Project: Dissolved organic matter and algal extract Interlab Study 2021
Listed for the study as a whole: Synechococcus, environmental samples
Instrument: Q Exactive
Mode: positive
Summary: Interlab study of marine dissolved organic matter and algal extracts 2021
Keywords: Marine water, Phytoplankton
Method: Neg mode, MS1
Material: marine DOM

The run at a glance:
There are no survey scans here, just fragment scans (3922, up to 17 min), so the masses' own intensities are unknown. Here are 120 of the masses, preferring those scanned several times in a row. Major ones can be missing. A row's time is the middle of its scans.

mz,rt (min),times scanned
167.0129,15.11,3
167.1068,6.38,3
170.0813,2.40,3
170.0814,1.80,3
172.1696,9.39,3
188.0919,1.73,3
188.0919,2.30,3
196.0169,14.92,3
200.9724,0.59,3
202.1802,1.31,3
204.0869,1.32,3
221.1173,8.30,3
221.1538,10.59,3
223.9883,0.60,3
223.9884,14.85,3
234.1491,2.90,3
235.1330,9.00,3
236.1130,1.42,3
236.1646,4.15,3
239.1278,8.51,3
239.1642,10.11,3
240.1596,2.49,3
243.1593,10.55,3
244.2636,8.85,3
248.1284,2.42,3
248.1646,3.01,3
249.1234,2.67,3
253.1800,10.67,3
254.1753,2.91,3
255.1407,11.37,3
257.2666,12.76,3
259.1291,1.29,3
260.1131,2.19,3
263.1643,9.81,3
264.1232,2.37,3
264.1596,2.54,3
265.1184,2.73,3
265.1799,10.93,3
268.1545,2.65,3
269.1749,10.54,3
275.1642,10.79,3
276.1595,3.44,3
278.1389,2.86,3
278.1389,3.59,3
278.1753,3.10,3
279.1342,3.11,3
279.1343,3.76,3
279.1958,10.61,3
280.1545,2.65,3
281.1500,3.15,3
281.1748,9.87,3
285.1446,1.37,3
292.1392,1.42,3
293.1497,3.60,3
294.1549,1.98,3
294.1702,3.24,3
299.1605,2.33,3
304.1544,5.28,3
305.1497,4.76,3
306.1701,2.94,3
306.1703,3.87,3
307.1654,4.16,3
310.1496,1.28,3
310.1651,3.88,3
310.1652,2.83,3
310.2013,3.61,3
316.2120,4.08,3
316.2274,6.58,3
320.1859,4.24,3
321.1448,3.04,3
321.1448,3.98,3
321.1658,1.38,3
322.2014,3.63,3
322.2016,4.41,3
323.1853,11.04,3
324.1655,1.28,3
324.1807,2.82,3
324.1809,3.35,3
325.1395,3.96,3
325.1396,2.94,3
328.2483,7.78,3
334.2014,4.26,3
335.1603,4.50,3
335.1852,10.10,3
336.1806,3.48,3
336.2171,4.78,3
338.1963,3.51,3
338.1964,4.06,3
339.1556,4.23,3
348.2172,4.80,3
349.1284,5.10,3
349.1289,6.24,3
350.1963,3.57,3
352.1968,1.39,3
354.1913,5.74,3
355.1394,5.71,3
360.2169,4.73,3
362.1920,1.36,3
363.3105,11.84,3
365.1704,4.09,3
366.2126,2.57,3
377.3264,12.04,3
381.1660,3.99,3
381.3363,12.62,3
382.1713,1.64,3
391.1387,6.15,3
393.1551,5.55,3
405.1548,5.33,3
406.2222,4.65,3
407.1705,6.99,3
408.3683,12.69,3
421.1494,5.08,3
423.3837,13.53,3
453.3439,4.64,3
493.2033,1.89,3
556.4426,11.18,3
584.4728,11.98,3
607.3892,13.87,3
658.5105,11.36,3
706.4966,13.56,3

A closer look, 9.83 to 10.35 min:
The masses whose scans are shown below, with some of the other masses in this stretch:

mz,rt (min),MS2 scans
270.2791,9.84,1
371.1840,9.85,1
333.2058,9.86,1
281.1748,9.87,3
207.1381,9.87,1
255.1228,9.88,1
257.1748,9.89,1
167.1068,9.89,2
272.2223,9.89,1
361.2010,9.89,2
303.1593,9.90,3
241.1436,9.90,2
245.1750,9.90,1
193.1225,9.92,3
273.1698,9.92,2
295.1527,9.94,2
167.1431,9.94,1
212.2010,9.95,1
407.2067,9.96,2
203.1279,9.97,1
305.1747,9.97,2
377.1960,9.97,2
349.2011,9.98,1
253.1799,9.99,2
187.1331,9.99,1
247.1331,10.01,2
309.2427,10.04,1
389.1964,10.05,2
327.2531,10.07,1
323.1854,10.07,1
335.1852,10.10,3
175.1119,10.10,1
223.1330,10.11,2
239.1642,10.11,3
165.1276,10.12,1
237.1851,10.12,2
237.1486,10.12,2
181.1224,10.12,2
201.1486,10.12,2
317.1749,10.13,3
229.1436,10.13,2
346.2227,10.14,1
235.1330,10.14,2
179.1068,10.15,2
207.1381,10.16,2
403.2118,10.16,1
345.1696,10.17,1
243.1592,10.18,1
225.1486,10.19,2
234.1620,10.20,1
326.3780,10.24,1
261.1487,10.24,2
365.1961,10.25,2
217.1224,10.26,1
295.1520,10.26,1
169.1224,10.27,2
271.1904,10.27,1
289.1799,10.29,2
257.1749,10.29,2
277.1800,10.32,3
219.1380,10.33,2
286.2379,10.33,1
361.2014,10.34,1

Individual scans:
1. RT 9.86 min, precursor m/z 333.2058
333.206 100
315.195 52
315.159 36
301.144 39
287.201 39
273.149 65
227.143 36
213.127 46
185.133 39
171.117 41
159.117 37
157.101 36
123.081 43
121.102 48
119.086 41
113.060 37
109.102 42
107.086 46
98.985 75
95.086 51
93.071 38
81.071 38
Composition C20H29O4+; not identified further.
Peak formulas, by exact mass: 81.071: C6H9+; 93.071: C7H9+; 95.086: C7H11+; 107.086: C8H11+; 109.102: C8H13+; 113.060: C6H9O2+; 119.086: C9H11+; 157.101: C12H13+ loss of C8H16O4; 159.117: C12H15+ loss of C8H14O4; 171.117: C13H15+ loss of C7H14O4; 185.133: C14H17+ loss of C6H12O4; 213.127: C15H17O+ loss of C5H12O3; 227.143: C16H19O+ loss of C4H10O3; 273.149: C17H21O3+ loss of C3H8O; 287.201: C19H27O2+ loss of CH2O2; 333.206: C20H29O4+ precursor

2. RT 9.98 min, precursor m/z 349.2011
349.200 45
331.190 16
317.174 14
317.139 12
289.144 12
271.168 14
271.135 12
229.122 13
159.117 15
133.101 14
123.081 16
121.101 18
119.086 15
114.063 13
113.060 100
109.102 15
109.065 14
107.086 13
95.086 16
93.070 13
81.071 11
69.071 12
Ion C20H29O5+, likely [M+H]+ of C20H28O5; structure open.
Peak formulas, by exact mass: 69.071: C5H9+; 81.071: C6H9+; 93.070: C7H9+; 95.086: C7H11+; 107.086: C8H11+; 109.065: C7H9O+; 109.102: C8H13+; 113.060: C6H9O2+; 119.086: C9H11+; 159.117: C12H15+ loss of C8H14O5; 229.122: C15H17O2+ loss of C5H12O3; 271.135: C17H19O3+; 289.144: C17H21O4+ loss of C3H8O; 349.200: C20H29O5+ precursor

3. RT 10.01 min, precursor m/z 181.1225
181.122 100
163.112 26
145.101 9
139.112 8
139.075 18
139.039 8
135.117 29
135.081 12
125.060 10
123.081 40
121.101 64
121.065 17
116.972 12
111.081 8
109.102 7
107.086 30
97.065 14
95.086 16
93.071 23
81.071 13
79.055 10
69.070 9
Composition C11H17O2+; not identified further.
Peak formulas, by exact mass: 69.070: C5H9+ loss of C6H8O2; 79.055: C6H7+ loss of C5H10O2; 81.071: C6H9+ loss of C5H8O2; 93.071: C7H9+ loss of C4H8O2; 95.086: C7H11+ loss of C4H6O2; 97.065: C6H9O+ loss of C5H8O; 107.086: C8H11+ loss of C3H6O2; 109.102: C8H13+ loss of C3H4O2; 111.081: C7H11O+ loss of C4H6O; 121.065: C8H9O+ loss of C3H8O; 125.060: C7H9O2+ loss of C4H8; 135.081: C9H11O+ loss of C2H6O; 135.117: C10H15+ loss of CH2O2; 139.075: C8H11O2+ loss of C3H6; 139.112: C9H15O+ loss of C2H2O; 145.101: C11H13+ loss of 2 H2O; 163.112: C11H15O+ loss of H2O; 181.122: C11H17O2+ precursor

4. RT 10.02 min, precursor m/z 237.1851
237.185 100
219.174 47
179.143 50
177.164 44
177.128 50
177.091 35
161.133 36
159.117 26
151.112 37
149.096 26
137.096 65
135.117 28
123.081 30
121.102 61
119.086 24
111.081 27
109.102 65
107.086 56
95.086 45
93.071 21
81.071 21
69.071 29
Composition C15H25O2+; not identified further.
Peak formulas, by exact mass: 69.071: C5H9+ loss of C10H16O2; 81.071: C6H9+ loss of C9H16O2; 93.071: C7H9+ loss of C8H16O2; 95.086: C7H11+ loss of C8H14O2; 107.086: C8H11+ loss of C7H14O2; 109.102: C8H13+ loss of C7H12O2; 111.081: C7H11O+ loss of C8H14O; 119.086: C9H11+ loss of C6H14O2; 135.117: C10H15+ loss of C5H10O2; 137.096: C9H13O+ loss of C6H12O; 149.096: C10H13O+ loss of C5H12O; 151.112: C10H15O+ loss of C5H10O; 159.117: C12H15+; 161.133: C12H17+ loss of C3H8O2; 177.128: C12H17O+ loss of C3H8O; 177.164: C13H21+ loss of C2H4O2; 179.143: C12H19O+ loss of C3H6O; 219.174: C15H23O+ loss of H2O; 237.185: C15H25O2+ precursor

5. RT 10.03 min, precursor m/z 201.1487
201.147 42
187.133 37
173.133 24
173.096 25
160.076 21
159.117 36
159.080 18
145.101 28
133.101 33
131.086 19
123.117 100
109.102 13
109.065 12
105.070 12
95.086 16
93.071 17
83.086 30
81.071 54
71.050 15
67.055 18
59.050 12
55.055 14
Ion C11H21O3+, likely [M+H]+ of C11H20O3; structure open.
Peak formulas, by exact mass: 55.055: C4H7+ loss of C7H14O3; 59.050: C3H7O+ loss of C8H14O2; 67.055: C5H7+ loss of C6H14O3; 71.050: C4H7O+ loss of C7H14O2; 81.071: C6H9+ loss of C5H12O3; 83.086: C6H11+ loss of C5H10O3; 93.071: C7H9+; 95.086: C7H11+ loss of C4H10O3; 105.070: C8H9+; 109.065: C7H9O+; 109.102: C8H13+ loss of C3H8O3; 123.117: C9H15+ loss of C2H6O3; 131.086: C10H11+; 187.133: C10H19O3+ loss of CH2
Possible structures for C11H20O3 [M+H]+ (probability): Methyl 9-oxodecanoate, COC(=O)CCCCCCCC(C)=O 0.43; methyl (2S,4S,6R)-2,4,6-trimethyl-7-oxoheptanoate, COC(=O)C(C)CC(C)CC(C)C=O 0.05; none of these 0.52

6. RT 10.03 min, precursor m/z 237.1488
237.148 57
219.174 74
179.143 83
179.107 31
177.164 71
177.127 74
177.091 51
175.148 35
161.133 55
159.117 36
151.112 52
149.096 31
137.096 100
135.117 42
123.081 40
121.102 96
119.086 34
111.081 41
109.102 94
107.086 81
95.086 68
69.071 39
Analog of Eremofortin B (C=C(C)C1CC2(C)C(=CC1=O)C1OC1C(O)C2C); mass difference -12.0000, -C. Formula C14H20O3, [M+H]+. The scaffold is a hypothesis.
Peak formulas, by exact mass: 69.071: C5H9+ loss of C9H12O3; 95.086: C7H11+ loss of C7H10O3; 107.086: C8H11+ loss of C6H10O3; 109.102: C8H13+ loss of C6H8O3; 111.081: C7H11O+ loss of C7H10O2; 119.086: C9H11+ loss of C5H10O3; 135.117: C10H15+ loss of C4H6O3; 137.096: C9H13O+ loss of C5H8O2; 149.096: C10H13O+ loss of C4H8O2; 151.112: C10H15O+ loss of C4H6O2; 159.117: C12H15+ loss of C2H6O3; 161.133: C12H17+ loss of C2H4O3; 175.148: C13H19+ loss of CH2O3; 177.091: C11H13O2+ loss of C3H8O; 177.127: C12H17O+ loss of C2H4O2; 179.107: C11H15O2+ loss of C3H6O; 179.143: C12H19O+ loss of C2H2O2; 237.148: C14H21O3+ precursor

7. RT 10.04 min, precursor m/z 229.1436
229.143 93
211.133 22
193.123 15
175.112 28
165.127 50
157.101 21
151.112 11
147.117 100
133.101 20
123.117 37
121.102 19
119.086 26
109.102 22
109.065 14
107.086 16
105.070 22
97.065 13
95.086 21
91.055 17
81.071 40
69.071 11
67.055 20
[M+H]+ of C12H20O4. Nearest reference: FA 12:2;O2; the fit is partial. Only the carbons, unsaturation and extra oxygens of the chain are known.
Peak formulas, by exact mass: 67.055: C5H7+ loss of C7H14O4; 69.071: C5H9+ loss of C7H12O4; 81.071: C6H9+ loss of C6H12O4; 91.055: C7H7+; 95.086: C7H11+ loss of C5H10O4; 97.065: C6H9O+ loss of C6H12O3; 105.070: C8H9+; 107.086: C8H11+ loss of C4H10O4; 109.065: C7H9O+ loss of C5H12O3; 109.102: C8H13+ loss of C4H8O4; 119.086: C9H11+; 123.117: C9H15+ loss of C3H6O4; 147.117: C11H15+; 157.101: C12H13+; 165.127: C11H17O+ loss of CH2O2 + H2O; 175.112: C12H15O+ loss of 3 H2O; 193.123: C12H17O2+ loss of 2 H2O; 229.143: C12H21O4+ precursor

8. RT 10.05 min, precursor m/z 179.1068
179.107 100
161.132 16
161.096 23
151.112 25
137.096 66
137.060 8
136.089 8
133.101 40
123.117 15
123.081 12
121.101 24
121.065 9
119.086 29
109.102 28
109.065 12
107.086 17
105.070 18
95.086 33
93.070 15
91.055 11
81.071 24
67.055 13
Composition C11H15O2+; not identified further.
Peak formulas, by exact mass: 67.055: C5H7+ loss of C6H8O2; 81.071: C6H9+ loss of C5H6O2; 91.055: C7H7+ loss of C4H8O2; 93.070: C7H9+ loss of C4H6O2; 95.086: C7H11+ loss of C4H4O2; 105.070: C8H9+ loss of C3H6O2; 107.086: C8H11+ loss of C3H4O2; 109.065: C7H9O+ loss of C4H6O; 109.102: C8H13+ loss of C3H2O2; 119.086: C9H11+ loss of C2H4O2; 121.065: C8H9O+ loss of C3H6O; 123.117: C9H15+ loss of C2O2; 136.089: C9H12O+•; 137.060: C8H9O2+ loss of C3H6; 137.096: C9H13O+ loss of C2H2O; 151.112: C10H15O+ loss of CO; 161.096: C11H13O+ loss of H2O; 179.107: C11H15O2+ precursor

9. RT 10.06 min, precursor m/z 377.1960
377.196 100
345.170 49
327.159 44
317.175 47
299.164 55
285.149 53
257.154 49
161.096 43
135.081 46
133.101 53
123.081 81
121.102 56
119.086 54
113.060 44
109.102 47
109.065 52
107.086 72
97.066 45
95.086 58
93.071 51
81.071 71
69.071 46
Ion C21H29O6+, likely [M+H]+ of C21H28O6; structure open.
Peak formulas, by exact mass: 69.071: C5H9+; 81.071: C6H9+; 93.071: C7H9+; 95.086: C7H11+; 97.066: C6H9O+; 107.086: C8H11+; 109.065: C7H9O+; 109.102: C8H13+; 113.060: C6H9O2+; 119.086: C9H11+; 135.081: C9H11O+; 161.096: C11H13O+; 257.154: C17H21O2+ loss of C4H8O4; 285.149: C18H21O3+ loss of C3H8O3; 299.164: C19H23O3+ loss of C2H6O3; 317.175: C19H25O4+ loss of C2H4O2; 345.170: C20H25O5+ loss of CH4O; 377.196: C21H29O6+ precursor

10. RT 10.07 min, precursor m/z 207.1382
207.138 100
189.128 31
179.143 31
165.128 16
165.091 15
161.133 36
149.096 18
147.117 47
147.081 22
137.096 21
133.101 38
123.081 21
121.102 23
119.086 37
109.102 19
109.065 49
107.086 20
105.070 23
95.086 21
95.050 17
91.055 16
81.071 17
Composition C13H19O2+; not identified further.
Peak formulas, by exact mass: 81.071: C6H9+ loss of C7H10O2; 91.055: C7H7+ loss of C6H12O2; 95.050: C6H7O+ loss of C7H12O; 95.086: C7H11+ loss of C6H8O2; 105.070: C8H9+ loss of C5H10O2; 107.086: C8H11+ loss of C5H8O2; 109.065: C7H9O+ loss of C6H10O; 109.102: C8H13+ loss of C5H6O2; 119.086: C9H11+ loss of C4H8O2; 137.096: C9H13O+ loss of C4H6O; 147.081: C10H11O+ loss of C3H8O; 147.117: C11H15+ loss of C2H4O2; 149.096: C10H13O+ loss of C3H6O; 161.133: C12H17+ loss of CH2O2; 165.091: C10H13O2+ loss of C3H6; 165.128: C11H17O+ loss of C2H2O; 179.143: C12H19O+ loss of CO; 189.128: C13H17O+ loss of H2O; 207.138: C13H19O2+ precursor

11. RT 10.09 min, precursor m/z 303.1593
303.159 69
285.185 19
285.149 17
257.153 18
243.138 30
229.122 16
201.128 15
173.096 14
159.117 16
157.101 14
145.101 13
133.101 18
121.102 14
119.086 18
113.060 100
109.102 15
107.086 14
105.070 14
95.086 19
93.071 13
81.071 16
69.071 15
Composition C18H23O4+; not identified further.
Peak formulas, by exact mass: 69.071: C5H9+; 81.071: C6H9+; 93.071: C7H9+; 95.086: C7H11+; 105.070: C8H9+ loss of C10H14O4; 107.086: C8H11+ loss of C10H12O4; 109.102: C8H13+ loss of C10H10O4; 113.060: C6H9O2+ loss of C12H14O2; 119.086: C9H11+ loss of C9H12O4; 145.101: C11H13+ loss of C7H10O4; 157.101: C12H13+ loss of C6H10O4; 159.117: C12H15+ loss of C6H8O4; 173.096: C12H13O+ loss of C6H10O3; 201.128: C14H17O+ loss of C4H6O3; 243.138: C16H19O2+ loss of C2H4O2; 285.149: C18H21O3+ loss of H2O; 303.159: C18H23O4+ precursor

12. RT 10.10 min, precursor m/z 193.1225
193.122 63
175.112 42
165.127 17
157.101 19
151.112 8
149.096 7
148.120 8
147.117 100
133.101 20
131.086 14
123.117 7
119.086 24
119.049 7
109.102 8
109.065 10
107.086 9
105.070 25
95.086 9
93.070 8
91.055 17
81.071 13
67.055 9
Composition C12H17O2+; not identified further.
Peak formulas, by exact mass: 67.055: C5H7+ loss of C7H10O2; 81.071: C6H9+ loss of C6H8O2; 91.055: C7H7+ loss of C5H10O2; 93.070: C7H9+ loss of C5H8O2; 95.086: C7H11+ loss of C5H6O2; 105.070: C8H9+ loss of C4H8O2; 107.086: C8H11+ loss of C4H6O2; 109.065: C7H9O+ loss of C5H8O; 109.102: C8H13+ loss of C4H4O2; 119.049: C8H7O+ loss of C4H10O; 119.086: C9H11+ loss of C3H6O2; 123.117: C9H15+ loss of C3H2O2; 131.086: C10H11+ loss of C2H6O2; 147.117: C11H15+ loss of CH2O2; 149.096: C10H13O+ loss of C2H4O; 151.112: C10H15O+ loss of C2H2O; 157.101: C12H13+ loss of 2 H2O; 165.127: C11H17O+ loss of CO; 175.112: C12H15O+ loss of H2O; 193.122: C12H17O2+ precursor

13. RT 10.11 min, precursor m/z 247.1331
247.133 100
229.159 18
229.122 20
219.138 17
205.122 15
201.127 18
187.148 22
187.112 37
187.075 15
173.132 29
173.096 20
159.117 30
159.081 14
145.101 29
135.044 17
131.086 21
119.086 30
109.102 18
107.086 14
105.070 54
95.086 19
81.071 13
Composition C15H19O3+; not identified further.
Peak formulas, by exact mass: 81.071: C6H9+ loss of C9H10O3; 95.086: C7H11+ loss of C8H8O3; 105.070: C8H9+ loss of C7H10O3; 107.086: C8H11+ loss of C7H8O3; 109.102: C8H13+ loss of C7H6O3; 119.086: C9H11+ loss of C6H8O3; 131.086: C10H11+ loss of C5H8O3; 135.044: C8H7O2+ loss of C7H12O; 145.101: C11H13+ loss of C4H6O3; 159.081: C11H11O+ loss of C4H8O2; 159.117: C12H15+ loss of C3H4O3; 173.096: C12H13O+ loss of C3H6O2; 173.132: C13H17+ loss of C2H2O3; 187.075: C12H11O2+ loss of C3H8O; 187.112: C13H15O+ loss of C2H4O2; 201.127: C14H17O+ loss of CH2O2; 205.122: C13H17O2+ loss of C2H2O; 219.138: C14H19O2+ loss of CO; 229.122: C15H17O2+ loss of H2O; 247.133: C15H19O3+ precursor

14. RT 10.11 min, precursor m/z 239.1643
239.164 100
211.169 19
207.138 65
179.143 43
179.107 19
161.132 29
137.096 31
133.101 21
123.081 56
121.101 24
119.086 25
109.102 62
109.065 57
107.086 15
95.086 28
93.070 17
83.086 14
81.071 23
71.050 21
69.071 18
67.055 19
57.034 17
Composition C14H23O3+; not identified further.
Peak formulas, by exact mass: 57.034: C3H5O+ loss of C11H18O2; 67.055: C5H7+ loss of C9H16O3; 69.071: C5H9+ loss of C9H14O3; 71.050: C4H7O+ loss of C10H16O2; 81.071: C6H9+ loss of C8H14O3; 83.086: C6H11+ loss of C8H12O3; 93.070: C7H9+ loss of C7H14O3; 95.086: C7H11+ loss of C7H12O3; 107.086: C8H11+ loss of C6H12O3; 109.065: C7H9O+ loss of C7H14O2; 109.102: C8H13+ loss of C6H10O3; 119.086: C9H11+ loss of C5H12O3; 137.096: C9H13O+ loss of C5H10O2; 161.132: C12H17+ loss of C2H6O3; 179.107: C11H15O2+ loss of C3H8O; 179.143: C12H19O+ loss of C2H4O2; 207.138: C13H19O2+ loss of CH4O; 211.169: C13H23O2+ loss of CO; 239.164: C14H23O3+ precursor

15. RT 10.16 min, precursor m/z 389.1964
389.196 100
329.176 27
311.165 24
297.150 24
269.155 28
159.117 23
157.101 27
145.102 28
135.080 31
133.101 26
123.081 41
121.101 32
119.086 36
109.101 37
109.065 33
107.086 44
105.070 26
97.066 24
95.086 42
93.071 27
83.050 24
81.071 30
Composition C22H29O6+; not identified further.
Peak formulas, by exact mass: 81.071: C6H9+; 83.050: C5H7O+; 93.071: C7H9+; 95.086: C7H11+; 97.066: C6H9O+; 105.070: C8H9+; 107.086: C8H11+; 109.065: C7H9O+; 109.101: C8H13+; 119.086: C9H11+; 135.080: C9H11O+; 145.102: C11H13+; 157.101: C12H13+; 159.117: C12H15+; 269.155: C18H21O2+ loss of C4H8O4; 297.150: C19H21O3+ loss of C3H8O3; 311.165: C20H23O3+ loss of C2H6O3; 329.176: C20H25O4+ loss of C2H4O2; 389.196: C22H29O6+ precursor

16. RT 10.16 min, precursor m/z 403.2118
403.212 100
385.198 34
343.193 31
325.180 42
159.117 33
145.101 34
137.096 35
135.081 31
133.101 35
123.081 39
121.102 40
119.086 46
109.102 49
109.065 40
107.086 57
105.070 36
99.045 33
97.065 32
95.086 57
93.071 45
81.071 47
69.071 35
Composition C23H31O6+; not identified further.
Peak formulas, by exact mass: 69.071: C5H9+; 81.071: C6H9+; 93.071: C7H9+; 95.086: C7H11+; 97.065: C6H9O+; 99.045: C5H7O2+; 105.070: C8H9+; 107.086: C8H11+; 109.065: C7H9O+; 109.102: C8H13+; 119.086: C9H11+; 135.081: C9H11O+; 137.096: C9H13O+; 145.101: C11H13+; 159.117: C12H15+; 325.180: C21H25O3+ loss of C2H6O3; 343.193: C21H27O4+ loss of C2H4O2; 403.212: C23H31O6+ precursor

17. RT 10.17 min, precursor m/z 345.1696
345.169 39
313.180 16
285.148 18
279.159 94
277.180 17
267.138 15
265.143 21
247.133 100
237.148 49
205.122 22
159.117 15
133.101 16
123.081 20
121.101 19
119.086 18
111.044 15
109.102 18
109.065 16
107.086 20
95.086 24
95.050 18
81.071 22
Composition C20H25O5+; not identified further.
Peak formulas, by exact mass: 81.071: C6H9+; 95.050: C6H7O+; 95.086: C7H11+; 107.086: C8H11+; 109.065: C7H9O+; 109.102: C8H13+; 111.044: C6H7O2+; 119.086: C9H11+; 159.117: C12H15+ loss of C8H10O5; 205.122: C13H17O2+ loss of C7H8O3; 247.133: C15H19O3+ loss of C5H6O2; 265.143: C15H21O4+ loss of C5H4O; 267.138: C18H19O2+ loss of C2H6O3; 279.159: C16H23O4+ loss of C4H2O; 345.169: C20H25O5+ precursor

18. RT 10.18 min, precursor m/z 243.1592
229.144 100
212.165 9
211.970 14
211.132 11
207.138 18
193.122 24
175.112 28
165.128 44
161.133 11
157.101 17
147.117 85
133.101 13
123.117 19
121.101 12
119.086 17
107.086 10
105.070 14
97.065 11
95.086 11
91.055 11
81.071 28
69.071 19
A weak lead: FA 12:2;O2 methyl ester, C13H22O4, [M+H]+.
Peak formulas, by exact mass: 69.071: C5H9+ loss of C8H14O4; 81.071: C6H9+ loss of C7H14O4; 91.055: C7H7+; 95.086: C7H11+ loss of C6H12O4; 97.065: C6H9O+ loss of C7H14O3; 105.070: C8H9+; 107.086: C8H11+ loss of C5H12O4; 119.086: C9H11+; 123.117: C9H15+ loss of C4H8O4; 147.117: C11H15+; 157.101: C12H13+; 161.133: C12H17+; 165.128: C11H17O+ loss of C2H6O3; 175.112: C12H15O+; 193.122: C12H17O2+; 207.138: C13H19O2+ loss of 2 H2O; 229.144: C12H21O4+ loss of CH2

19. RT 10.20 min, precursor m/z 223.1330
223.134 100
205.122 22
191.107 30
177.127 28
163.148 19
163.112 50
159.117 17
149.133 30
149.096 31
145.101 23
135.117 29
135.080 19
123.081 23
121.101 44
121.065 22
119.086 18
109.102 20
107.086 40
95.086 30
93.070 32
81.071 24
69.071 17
Ion C13H19O3+, likely [M+H]+ of C13H18O3; structure open.
Peak formulas, by exact mass: 69.071: C5H9+ loss of C8H10O3; 81.071: C6H9+ loss of C7H10O3; 93.070: C7H9+ loss of C6H10O3; 95.086: C7H11+ loss of C6H8O3; 107.086: C8H11+ loss of C5H8O3; 109.102: C8H13+ loss of C5H6O3; 119.086: C9H11+ loss of C4H8O3; 121.065: C8H9O+ loss of C5H10O2; 135.080: C9H11O+ loss of C4H8O2; 135.117: C10H15+ loss of C3H4O3; 145.101: C11H13+ loss of C2H6O3; 149.096: C10H13O+ loss of C3H6O2; 149.133: C11H17+ loss of C2H2O3; 159.117: C12H15+ loss of CH2O2 + H2O; 163.112: C11H15O+ loss of C2H4O2; 177.127: C12H17O+ loss of CH2O2; 191.107: C12H15O2+ loss of CH4O; 205.122: C13H17O2+ loss of H2O; 223.134: C13H19O3+ precursor

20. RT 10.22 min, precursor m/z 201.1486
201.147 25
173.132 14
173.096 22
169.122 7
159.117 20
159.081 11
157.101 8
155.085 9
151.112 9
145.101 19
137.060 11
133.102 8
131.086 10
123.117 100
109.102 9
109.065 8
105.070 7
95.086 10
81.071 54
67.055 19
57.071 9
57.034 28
Ion C11H21O3+, likely [M+H]+ of C11H20O3; structure open.
Peak formulas, by exact mass: 57.034: C3H5O+ loss of C8H16O2; 57.071: C4H9+ loss of C7H12O3; 67.055: C5H7+ loss of C6H14O3; 81.071: C6H9+ loss of C5H12O3; 95.086: C7H11+ loss of C4H10O3; 105.070: C8H9+; 109.065: C7H9O+; 109.102: C8H13+ loss of C3H8O3; 123.117: C9H15+ loss of C2H6O3; 131.086: C10H11+; 151.112: C10H15O+; 169.122: C10H17O2+ loss of CH4O

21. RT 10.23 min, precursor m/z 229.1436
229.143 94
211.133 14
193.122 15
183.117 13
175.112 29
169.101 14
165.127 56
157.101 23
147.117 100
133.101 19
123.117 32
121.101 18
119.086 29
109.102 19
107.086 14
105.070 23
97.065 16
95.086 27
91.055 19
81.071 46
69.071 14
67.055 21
C12H20O4, [M+H]+: FA 12:2;O2 or an isomer (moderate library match). The places of the oxygens and of any double bond are not determined.
Peak formulas, by exact mass: 67.055: C5H7+ loss of C7H14O4; 69.071: C5H9+ loss of C7H12O4; 81.071: C6H9+ loss of C6H12O4; 91.055: C7H7+; 95.086: C7H11+ loss of C5H10O4; 97.065: C6H9O+ loss of C6H12O3; 105.070: C8H9+; 107.086: C8H11+ loss of C4H10O4; 109.102: C8H13+ loss of C4H8O4; 119.086: C9H11+; 123.117: C9H15+ loss of C3H6O4; 147.117: C11H15+; 157.101: C12H13+; 165.127: C11H17O+ loss of CH2O2 + H2O; 175.112: C12H15O+ loss of 3 H2O; 193.122: C12H17O2+ loss of 2 H2O; 229.143: C12H21O4+ precursor

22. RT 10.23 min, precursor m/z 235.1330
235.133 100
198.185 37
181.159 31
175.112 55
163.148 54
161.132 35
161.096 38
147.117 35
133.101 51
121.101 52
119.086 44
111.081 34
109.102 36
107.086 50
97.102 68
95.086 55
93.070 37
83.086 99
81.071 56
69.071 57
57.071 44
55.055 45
Ion C14H19O3+, likely [M+H]+ of C14H18O3; structure open.
Peak formulas, by exact mass: 55.055: C4H7+ loss of C10H12O3; 57.071: C4H9+ loss of C10H10O3; 69.071: C5H9+ loss of C9H10O3; 81.071: C6H9+ loss of C8H10O3; 83.086: C6H11+ loss of C8H8O3; 93.070: C7H9+ loss of C7H10O3; 95.086: C7H11+ loss of C7H8O3; 97.102: C7H13+ loss of C7H6O3; 107.086: C8H11+ loss of C6H8O3; 109.102: C8H13+ loss of C6H6O3; 111.081: C7H11O+ loss of C7H8O2; 119.086: C9H11+ loss of C5H8O3; 147.117: C11H15+ loss of C3H4O3; 161.096: C11H13O+ loss of C3H6O2; 161.132: C12H17+ loss of C2H2O3; 163.148: C12H19+ loss of C2O3; 175.112: C12H15O+ loss of C2H4O2; 235.133: C14H19O3+ precursor

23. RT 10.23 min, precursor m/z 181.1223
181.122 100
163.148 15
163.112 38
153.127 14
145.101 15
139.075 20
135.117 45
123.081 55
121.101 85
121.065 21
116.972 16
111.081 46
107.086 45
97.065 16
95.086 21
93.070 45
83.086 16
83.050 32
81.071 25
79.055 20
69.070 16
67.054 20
Composition C11H17O2+; not identified further.
Peak formulas, by exact mass: 67.054: C5H7+ loss of C6H10O2; 69.070: C5H9+ loss of C6H8O2; 79.055: C6H7+ loss of C5H10O2; 81.071: C6H9+ loss of C5H8O2; 83.050: C5H7O+ loss of C6H10O; 83.086: C6H11+ loss of C5H6O2; 93.070: C7H9+ loss of C4H8O2; 95.086: C7H11+ loss of C4H6O2; 97.065: C6H9O+ loss of C5H8O; 107.086: C8H11+ loss of C3H6O2; 111.081: C7H11O+ loss of C4H6O; 121.065: C8H9O+ loss of C3H8O; 135.117: C10H15+ loss of CH2O2; 139.075: C8H11O2+ loss of C3H6; 145.101: C11H13+ loss of 2 H2O; 153.127: C10H17O+ loss of CO; 163.112: C11H15O+ loss of H2O; 181.122: C11H17O2+ precursor

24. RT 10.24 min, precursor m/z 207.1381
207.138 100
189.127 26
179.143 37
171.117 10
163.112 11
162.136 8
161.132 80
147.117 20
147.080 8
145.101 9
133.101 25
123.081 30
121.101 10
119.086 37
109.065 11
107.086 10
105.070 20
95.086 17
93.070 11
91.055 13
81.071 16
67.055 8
Appears at about the same time as scan 18, and the two masses fit one molecule, C13H22O4, as [M+H]+ there and [M+H-2H2O]+ here. So this ion is probably C13H19O2+.
Peak formulas, by exact mass: 67.055: C5H7+ loss of C8H12O2; 81.071: C6H9+ loss of C7H10O2; 91.055: C7H7+ loss of C6H12O2; 93.070: C7H9+ loss of C6H10O2; 95.086: C7H11+ loss of C6H8O2; 105.070: C8H9+ loss of C5H10O2; 107.086: C8H11+ loss of C5H8O2; 109.065: C7H9O+ loss of C6H10O; 119.086: C9H11+ loss of C4H8O2; 145.101: C11H13+ loss of C2H6O2; 147.080: C10H11O+ loss of C3H8O; 147.117: C11H15+ loss of C2H4O2; 161.132: C12H17+ loss of CH2O2; 163.112: C11H15O+ loss of C2H4O; 171.117: C13H15+ loss of 2 H2O; 179.143: C12H19O+ loss of CO; 189.127: C13H17O+ loss of H2O; 207.138: C13H19O2+ precursor

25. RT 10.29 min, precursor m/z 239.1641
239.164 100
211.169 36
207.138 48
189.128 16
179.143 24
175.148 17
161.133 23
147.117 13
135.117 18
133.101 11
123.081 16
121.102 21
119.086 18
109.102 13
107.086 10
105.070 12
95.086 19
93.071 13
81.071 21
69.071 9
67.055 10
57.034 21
Composition C14H23O3+; not identified further. Possibly formed in the source.
Peak formulas, by exact mass: 57.034: C3H5O+ loss of C11H18O2; 67.055: C5H7+ loss of C9H16O3; 69.071: C5H9+ loss of C9H14O3; 81.071: C6H9+ loss of C8H14O3; 93.071: C7H9+ loss of C7H14O3; 95.086: C7H11+ loss of C7H12O3; 105.070: C8H9+ loss of C6H14O3; 107.086: C8H11+ loss of C6H12O3; 109.102: C8H13+ loss of C6H10O3; 119.086: C9H11+ loss of C5H12O3; 135.117: C10H15+ loss of C4H8O3; 147.117: C11H15+ loss of C3H8O3; 161.133: C12H17+ loss of C2H6O3; 175.148: C13H19+ loss of CH2O2 + H2O; 179.143: C12H19O+ loss of C2H4O2; 189.128: C13H17O+; 207.138: C13H19O2+ loss of CH4O; 211.169: C13H23O2+ loss of CO; 239.164: C14H23O3+ precursor

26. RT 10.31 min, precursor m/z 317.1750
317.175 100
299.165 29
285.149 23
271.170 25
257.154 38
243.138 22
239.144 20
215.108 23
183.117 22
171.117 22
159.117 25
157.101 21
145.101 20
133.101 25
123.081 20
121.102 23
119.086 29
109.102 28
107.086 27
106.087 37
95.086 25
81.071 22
Composition C19H25O4+; not identified further.
Peak formulas, by exact mass: 81.071: C6H9+; 95.086: C7H11+; 107.086: C8H11+; 109.102: C8H13+; 119.086: C9H11+ loss of C10H14O4; 145.101: C11H13+ loss of C8H12O4; 157.101: C12H13+ loss of C7H12O4; 159.117: C12H15+ loss of C7H10O4; 171.117: C13H15+ loss of C6H10O4; 183.117: C14H15+ loss of C5H10O4; 215.108: C14H15O2+ loss of C5H10O2; 239.144: C17H19O+ loss of C2H6O3; 243.138: C16H19O2+ loss of C3H6O2; 257.154: C17H21O2+ loss of C2H4O2; 271.170: C18H23O2+ loss of CH2O2; 285.149: C18H21O3+ loss of CH4O; 299.165: C19H23O3+ loss of H2O; 317.175: C19H25O4+ precursor

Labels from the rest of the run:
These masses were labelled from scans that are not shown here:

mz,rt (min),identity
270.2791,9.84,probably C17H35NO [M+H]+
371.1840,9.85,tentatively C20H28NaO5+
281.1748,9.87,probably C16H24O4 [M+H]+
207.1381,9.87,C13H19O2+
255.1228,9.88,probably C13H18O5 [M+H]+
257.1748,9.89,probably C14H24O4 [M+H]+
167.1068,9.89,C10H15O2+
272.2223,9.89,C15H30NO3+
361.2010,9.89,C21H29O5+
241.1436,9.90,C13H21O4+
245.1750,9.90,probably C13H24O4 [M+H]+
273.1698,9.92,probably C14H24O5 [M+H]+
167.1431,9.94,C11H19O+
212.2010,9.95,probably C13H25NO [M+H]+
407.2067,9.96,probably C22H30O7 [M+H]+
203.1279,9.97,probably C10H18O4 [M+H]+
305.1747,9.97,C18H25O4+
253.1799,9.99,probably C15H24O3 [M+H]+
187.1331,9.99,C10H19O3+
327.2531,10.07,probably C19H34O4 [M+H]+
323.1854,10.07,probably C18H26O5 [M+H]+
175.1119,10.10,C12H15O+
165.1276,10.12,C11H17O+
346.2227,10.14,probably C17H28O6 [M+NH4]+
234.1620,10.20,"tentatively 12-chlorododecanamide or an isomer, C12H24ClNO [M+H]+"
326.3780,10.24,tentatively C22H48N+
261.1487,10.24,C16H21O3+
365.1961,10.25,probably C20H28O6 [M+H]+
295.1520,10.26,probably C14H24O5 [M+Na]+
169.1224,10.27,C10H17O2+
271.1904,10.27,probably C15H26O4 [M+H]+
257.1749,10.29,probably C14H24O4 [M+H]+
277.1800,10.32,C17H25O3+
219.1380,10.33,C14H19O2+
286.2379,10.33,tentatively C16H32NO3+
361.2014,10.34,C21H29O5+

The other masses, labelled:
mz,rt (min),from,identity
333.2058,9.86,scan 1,C20H29O4+
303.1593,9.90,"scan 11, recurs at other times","C18H23O4+ (perhaps background, or a peak's tail)"
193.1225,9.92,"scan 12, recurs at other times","C12H17O2+ (perhaps background, or a peak's tail)"
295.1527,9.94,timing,probably [M+Na]+ of the molecule that gives 273.1698 (C14H24O5)
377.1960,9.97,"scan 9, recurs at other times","probably C21H28O6 [M+H]+ (perhaps background, or a peak's tail)"
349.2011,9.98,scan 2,probably C20H28O5 [M+H]+
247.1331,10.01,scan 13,C15H19O3+
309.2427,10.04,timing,probably [M+H-H2O]+ of the molecule that gives 327.2531 (C19H34O4)
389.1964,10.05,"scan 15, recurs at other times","C22H29O6+ (perhaps background, or a peak's tail)"
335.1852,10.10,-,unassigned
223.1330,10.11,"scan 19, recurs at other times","probably C13H18O3 [M+H]+ (perhaps background, or a peak's tail)"
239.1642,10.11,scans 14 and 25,C14H23O3+
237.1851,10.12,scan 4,C15H25O2+
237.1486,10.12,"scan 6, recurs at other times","probably C14H20O3 [M+H]+ (perhaps background, or a peak's tail)"
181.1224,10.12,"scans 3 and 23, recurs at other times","C11H17O2+ (perhaps background, or a peak's tail)"
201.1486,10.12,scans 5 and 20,probably C11H20O3 [M+H]+
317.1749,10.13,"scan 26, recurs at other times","C19H25O4+ (perhaps background, or a peak's tail)"
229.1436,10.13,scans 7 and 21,"tentatively FA 12:2;O2 or an isomer, C12H20O4 [M+H]+"
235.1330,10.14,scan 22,probably C14H18O3 [M+H]+
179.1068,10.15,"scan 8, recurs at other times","C11H15O2+ (perhaps background, or a peak's tail)"
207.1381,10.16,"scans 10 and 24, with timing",probably [M+H-2H2O]+ of the molecule that gives 243.1592 (tentatively FA 12:2;O2 methyl ester)
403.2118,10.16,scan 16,C23H31O6+
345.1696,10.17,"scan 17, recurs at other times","C20H25O5+ (perhaps background, or a peak's tail)"
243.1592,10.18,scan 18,"tentatively FA 12:2;O2 methyl ester, C13H22O4 [M+H]+"
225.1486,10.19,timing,probably [M+H-H2O]+ of the molecule that gives 243.1592 (tentatively FA 12:2;O2 methyl ester)
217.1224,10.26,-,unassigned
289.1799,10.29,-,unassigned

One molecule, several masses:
- At 9.92 min, 2 masses probably come from one molecule, C14H24O5: 273.1698 [M+H]+ and 295.1527 [M+Na]+.
- At 10.07 min, 2 masses probably come from one molecule, C19H34O4: 327.2531 [M+H]+ and 309.2427 [M+H-H2O]+.
- At 10.18 min, 3 masses probably come from one molecule, tentatively FA 12:2;O2 methyl ester (C13H22O4): 243.1592 [M+H]+, 225.1486 [M+H-H2O]+ and 207.1381 [M+H-2H2O]+.